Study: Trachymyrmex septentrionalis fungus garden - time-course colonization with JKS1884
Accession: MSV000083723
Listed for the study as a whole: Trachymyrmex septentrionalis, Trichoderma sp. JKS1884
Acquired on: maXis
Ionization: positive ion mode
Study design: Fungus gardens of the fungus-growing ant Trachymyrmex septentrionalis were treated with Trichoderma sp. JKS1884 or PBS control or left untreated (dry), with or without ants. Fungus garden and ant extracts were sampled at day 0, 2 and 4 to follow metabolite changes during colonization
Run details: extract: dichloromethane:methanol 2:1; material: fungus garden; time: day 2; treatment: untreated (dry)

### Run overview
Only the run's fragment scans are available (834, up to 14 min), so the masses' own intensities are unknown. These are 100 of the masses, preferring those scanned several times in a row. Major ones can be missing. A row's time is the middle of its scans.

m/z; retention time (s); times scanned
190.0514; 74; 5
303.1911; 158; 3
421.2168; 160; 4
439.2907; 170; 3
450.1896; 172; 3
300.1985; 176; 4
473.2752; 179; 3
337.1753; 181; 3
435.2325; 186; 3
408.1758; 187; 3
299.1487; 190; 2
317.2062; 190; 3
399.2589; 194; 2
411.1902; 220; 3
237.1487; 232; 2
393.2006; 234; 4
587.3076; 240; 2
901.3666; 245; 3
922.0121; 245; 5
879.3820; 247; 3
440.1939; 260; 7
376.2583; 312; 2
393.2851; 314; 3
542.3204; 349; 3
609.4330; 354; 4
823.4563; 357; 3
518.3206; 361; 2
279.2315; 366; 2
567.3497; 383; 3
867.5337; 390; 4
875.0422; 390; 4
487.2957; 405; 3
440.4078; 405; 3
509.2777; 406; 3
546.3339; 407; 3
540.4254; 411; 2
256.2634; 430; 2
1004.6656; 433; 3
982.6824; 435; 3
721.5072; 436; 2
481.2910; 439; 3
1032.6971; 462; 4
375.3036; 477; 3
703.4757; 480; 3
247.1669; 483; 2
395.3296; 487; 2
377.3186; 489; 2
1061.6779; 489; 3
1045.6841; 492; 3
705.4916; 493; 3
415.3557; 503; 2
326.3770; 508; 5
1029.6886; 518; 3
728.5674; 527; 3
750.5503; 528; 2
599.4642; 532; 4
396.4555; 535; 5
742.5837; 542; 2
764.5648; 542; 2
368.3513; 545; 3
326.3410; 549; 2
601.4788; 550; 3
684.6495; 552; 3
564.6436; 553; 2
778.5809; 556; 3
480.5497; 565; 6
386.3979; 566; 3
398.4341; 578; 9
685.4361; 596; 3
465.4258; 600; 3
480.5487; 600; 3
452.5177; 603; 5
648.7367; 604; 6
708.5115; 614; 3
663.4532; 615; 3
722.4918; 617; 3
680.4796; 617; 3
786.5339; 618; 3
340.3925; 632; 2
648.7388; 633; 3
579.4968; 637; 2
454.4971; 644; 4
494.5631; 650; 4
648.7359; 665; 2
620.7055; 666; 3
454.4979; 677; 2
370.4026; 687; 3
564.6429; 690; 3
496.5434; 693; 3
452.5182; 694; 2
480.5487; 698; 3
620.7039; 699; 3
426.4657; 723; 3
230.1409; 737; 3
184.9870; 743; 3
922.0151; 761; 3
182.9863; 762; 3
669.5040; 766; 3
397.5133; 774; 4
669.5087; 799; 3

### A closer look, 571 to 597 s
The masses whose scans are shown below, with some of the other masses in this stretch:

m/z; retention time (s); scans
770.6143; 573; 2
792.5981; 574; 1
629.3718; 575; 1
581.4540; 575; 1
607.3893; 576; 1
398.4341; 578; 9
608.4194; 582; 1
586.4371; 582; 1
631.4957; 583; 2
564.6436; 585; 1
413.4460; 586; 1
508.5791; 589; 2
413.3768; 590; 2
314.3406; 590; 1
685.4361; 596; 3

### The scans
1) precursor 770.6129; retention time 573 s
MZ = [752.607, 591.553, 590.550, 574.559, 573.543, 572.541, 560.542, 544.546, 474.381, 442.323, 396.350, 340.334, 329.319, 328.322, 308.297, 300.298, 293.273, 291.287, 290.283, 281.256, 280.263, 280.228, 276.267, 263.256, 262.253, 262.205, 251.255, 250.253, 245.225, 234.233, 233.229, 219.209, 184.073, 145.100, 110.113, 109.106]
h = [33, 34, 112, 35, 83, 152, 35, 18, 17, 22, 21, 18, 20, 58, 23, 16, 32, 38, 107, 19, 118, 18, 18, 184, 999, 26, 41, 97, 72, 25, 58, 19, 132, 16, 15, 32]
Lipid HexCer 38:2;O3 (C44H83NO9, [M+H]+); chains and positions are not fixed.
Fragment ions: 250.253: C17H32N+ | 262.253: C18H32N+ | 280.263: C18H34NO+ | 328.322: C20H42NO2+ | 573.543: C42H69+ | 590.550: C38H72NO3+

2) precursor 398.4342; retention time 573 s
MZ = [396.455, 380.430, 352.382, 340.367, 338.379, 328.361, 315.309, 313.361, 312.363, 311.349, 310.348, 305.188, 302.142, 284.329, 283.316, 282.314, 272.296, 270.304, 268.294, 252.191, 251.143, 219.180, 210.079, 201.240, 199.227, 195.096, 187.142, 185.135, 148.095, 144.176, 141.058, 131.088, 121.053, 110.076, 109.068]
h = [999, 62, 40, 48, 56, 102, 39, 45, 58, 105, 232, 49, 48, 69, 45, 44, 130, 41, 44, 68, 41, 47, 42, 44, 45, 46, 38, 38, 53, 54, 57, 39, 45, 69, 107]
Best ion formula, uncertain: C26H56NO+.

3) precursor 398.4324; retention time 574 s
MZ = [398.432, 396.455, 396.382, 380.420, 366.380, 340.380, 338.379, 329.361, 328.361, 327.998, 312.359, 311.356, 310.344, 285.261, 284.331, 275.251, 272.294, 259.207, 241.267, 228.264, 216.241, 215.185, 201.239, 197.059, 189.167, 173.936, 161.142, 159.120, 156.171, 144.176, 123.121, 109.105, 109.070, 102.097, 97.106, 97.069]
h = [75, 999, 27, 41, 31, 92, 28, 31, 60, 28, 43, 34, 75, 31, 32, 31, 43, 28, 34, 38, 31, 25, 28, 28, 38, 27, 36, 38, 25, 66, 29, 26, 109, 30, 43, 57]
Best ion formula, uncertain: C26H56NO+. This scan alone may not settle the call. Some main peaks are unassigned, so the spectrum may be mixed.

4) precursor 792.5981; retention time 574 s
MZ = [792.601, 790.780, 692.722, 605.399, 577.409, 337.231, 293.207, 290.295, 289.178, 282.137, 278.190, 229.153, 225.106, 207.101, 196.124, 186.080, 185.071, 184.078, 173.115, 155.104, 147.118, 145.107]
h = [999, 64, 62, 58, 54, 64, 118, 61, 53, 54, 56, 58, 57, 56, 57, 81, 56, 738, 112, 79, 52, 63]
Comes out with scan 1, and the two masses fit one molecule, C44H83NO9, as [M+H]+ there and [M+Na]+ here. The ion is then C44H83NNaO9+.

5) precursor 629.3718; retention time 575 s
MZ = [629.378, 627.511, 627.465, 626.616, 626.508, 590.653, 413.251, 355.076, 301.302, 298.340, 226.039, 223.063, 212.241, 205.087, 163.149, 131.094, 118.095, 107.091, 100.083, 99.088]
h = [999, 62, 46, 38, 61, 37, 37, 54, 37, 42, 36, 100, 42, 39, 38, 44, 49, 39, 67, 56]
Best ion formula, uncertain: C38H55NaO4P+. This ion alone may not settle the call.

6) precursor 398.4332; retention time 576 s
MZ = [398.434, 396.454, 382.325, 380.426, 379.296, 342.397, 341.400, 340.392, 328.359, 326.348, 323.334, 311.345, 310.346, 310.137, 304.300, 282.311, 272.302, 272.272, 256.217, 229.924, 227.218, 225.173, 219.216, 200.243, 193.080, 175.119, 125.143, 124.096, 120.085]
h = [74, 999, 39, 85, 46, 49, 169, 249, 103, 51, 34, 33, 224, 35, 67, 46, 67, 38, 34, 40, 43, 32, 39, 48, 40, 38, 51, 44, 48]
Best ion formula, uncertain: C26H56NO+. This scan alone may not settle the call.

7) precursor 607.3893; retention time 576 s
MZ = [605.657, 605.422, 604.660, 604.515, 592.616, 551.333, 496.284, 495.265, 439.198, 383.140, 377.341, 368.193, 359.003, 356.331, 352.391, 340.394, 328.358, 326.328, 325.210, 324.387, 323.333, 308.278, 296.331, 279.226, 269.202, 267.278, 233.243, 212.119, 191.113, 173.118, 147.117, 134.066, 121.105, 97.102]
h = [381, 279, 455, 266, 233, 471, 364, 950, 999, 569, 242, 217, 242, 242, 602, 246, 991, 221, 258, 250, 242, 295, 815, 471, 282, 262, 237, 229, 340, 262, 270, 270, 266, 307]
Best ion formula, uncertain: C38H56O4P+. This scan alone may not settle the call.

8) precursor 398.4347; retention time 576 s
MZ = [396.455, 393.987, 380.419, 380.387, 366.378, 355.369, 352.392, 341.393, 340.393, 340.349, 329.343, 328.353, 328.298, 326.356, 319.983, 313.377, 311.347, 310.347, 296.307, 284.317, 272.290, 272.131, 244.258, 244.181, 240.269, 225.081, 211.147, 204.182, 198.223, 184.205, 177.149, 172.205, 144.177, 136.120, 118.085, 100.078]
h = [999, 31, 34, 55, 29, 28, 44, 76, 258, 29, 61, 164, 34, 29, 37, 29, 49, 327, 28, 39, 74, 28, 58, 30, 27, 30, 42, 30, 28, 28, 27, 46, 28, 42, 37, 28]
Best ion formula, uncertain: C26H56NO+. Some main peaks are unassigned, so the spectrum may be mixed.

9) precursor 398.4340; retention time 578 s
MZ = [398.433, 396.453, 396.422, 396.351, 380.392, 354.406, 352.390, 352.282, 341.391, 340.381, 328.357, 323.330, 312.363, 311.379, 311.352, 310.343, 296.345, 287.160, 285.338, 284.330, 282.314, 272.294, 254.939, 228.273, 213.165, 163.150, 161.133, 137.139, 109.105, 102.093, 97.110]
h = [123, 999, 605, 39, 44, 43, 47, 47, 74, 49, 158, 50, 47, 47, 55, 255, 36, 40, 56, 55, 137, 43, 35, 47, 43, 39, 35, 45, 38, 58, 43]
Best ion formula, uncertain: C26H56NO+. This scan alone may not settle the call.

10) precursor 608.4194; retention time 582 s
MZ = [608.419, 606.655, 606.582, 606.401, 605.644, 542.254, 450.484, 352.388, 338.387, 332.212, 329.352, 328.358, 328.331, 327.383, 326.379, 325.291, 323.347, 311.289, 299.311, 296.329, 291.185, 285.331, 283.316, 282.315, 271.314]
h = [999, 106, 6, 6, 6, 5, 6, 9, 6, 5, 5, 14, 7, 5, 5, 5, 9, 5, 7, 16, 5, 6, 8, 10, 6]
Best ion formula, uncertain: C36H60NNaO3P+. This ion alone may not settle the call.

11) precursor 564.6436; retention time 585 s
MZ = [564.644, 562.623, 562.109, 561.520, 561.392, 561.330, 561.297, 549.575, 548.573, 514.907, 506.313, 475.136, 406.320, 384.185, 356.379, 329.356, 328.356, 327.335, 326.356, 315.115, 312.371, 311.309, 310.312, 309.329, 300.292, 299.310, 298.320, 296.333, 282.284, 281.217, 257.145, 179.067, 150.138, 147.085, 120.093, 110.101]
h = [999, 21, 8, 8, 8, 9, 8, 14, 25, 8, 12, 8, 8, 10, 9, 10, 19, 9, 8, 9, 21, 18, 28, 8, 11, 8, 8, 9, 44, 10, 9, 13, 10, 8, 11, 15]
Best ion formula, uncertain: C39H82N+. This scan alone may not settle the call.

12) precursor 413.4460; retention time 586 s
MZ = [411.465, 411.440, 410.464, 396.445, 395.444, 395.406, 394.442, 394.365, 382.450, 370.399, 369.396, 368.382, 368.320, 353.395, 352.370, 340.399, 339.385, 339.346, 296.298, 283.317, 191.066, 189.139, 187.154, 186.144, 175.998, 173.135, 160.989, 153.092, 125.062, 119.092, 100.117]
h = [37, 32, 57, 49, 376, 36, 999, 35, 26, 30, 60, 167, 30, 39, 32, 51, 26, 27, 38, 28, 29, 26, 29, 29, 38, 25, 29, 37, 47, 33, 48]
Best ion formula, uncertain: C26H57N2O+. This ion alone may not settle the call. Some main peaks are unassigned, so the spectrum may be mixed.

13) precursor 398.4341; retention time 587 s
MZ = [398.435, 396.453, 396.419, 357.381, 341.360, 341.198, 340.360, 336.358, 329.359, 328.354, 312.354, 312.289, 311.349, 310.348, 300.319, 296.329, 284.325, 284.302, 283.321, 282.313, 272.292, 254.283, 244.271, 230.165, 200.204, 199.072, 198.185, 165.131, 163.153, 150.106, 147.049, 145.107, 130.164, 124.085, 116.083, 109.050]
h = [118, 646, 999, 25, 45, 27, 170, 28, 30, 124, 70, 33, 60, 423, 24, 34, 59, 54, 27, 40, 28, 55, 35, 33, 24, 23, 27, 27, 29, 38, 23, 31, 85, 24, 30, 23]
Best ion formula, uncertain: C26H56NO+. This scan alone may not settle the call.

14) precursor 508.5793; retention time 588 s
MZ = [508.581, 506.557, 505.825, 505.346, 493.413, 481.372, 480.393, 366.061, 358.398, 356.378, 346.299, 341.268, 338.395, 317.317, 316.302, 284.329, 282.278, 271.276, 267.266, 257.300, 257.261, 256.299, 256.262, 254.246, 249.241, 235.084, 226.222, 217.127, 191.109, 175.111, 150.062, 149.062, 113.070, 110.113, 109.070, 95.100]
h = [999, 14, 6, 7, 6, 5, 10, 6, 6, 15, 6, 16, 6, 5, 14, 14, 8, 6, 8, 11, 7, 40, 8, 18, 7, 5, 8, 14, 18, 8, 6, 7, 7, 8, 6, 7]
Best ion formula, uncertain: C35H74N+.

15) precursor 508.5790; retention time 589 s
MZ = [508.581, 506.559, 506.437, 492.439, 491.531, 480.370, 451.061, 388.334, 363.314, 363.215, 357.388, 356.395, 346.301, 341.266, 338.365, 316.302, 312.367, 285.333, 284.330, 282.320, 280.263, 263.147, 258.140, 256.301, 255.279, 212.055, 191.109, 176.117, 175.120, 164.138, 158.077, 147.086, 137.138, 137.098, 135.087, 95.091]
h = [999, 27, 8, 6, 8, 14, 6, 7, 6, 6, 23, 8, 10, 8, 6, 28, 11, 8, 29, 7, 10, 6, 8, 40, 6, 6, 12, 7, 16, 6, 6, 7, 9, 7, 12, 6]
Best ion formula, uncertain: C35H74N+.

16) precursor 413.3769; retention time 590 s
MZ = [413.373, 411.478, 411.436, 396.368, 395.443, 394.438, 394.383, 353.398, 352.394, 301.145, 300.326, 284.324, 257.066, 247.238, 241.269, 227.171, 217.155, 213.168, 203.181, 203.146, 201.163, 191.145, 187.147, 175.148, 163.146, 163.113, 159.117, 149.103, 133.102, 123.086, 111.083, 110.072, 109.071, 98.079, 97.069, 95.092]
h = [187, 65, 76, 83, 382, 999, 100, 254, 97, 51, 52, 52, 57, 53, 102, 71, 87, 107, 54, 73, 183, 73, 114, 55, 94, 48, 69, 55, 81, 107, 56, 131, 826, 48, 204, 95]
Best ion formula, uncertain: C29H49O+. This scan alone may not settle the call. Some main peaks are unassigned, so the spectrum may be mixed.

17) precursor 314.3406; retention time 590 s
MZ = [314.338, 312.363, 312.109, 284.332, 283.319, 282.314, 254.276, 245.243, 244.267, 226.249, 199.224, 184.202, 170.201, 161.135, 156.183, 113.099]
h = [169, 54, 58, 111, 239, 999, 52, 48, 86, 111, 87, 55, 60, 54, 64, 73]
Best ion formula, uncertain: C20H44NO+. This scan alone may not settle the call.

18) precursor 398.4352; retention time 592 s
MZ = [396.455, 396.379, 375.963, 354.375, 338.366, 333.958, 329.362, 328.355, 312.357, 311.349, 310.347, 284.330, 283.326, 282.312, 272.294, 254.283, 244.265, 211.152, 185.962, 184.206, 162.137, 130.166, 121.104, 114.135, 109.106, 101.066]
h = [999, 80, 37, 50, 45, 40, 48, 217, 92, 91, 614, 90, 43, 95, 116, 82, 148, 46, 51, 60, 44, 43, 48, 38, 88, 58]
Best ion formula, uncertain: C26H56NO+.

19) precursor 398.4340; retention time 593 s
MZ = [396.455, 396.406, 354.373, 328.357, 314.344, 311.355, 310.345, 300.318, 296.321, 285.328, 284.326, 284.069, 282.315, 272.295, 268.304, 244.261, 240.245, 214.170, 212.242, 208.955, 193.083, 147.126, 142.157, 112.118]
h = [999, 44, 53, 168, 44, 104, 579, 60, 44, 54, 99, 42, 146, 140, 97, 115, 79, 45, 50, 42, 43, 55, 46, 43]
Best ion formula, uncertain: C26H56NO+.

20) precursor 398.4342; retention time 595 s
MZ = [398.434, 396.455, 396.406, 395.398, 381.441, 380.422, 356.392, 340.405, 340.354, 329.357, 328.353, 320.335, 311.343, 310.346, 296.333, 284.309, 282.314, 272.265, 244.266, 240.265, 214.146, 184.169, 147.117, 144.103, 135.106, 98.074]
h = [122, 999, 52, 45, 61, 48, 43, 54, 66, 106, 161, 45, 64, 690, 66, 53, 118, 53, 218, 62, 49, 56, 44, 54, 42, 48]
Best ion formula, uncertain: C26H56NO+. This scan alone may not settle the call.

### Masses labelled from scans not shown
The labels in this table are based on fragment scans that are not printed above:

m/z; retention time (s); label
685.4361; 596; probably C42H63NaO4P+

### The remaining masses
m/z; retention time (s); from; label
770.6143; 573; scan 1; HexCer 38:2;O3, C44H83NO9 [M+H]+
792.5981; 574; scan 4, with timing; probably [M+Na]+ of the molecule that gives 770.6143 (HexCer 38:2;O3)
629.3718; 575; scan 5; tentatively C38H55NaO4P+
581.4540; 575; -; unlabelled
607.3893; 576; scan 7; tentatively C38H56O4P+
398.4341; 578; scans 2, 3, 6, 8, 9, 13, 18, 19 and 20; tentatively C26H56NO+
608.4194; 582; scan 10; tentatively C36H60NNaO3P+
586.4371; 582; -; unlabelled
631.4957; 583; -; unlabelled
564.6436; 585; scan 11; tentatively C39H82N+
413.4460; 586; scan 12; tentatively C26H57N2O+ (the spectrum may be mixed)
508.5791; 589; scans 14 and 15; tentatively C35H74N+
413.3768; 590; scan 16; tentatively C29H49O+ (the spectrum may be mixed)
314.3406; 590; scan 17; tentatively C20H44NO+

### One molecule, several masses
- At 573 s, 2 masses probably come from one molecule, HexCer 38:2;O3 (C44H83NO9): 770.6143 [M+H]+ and 792.5981 [M+Na]+.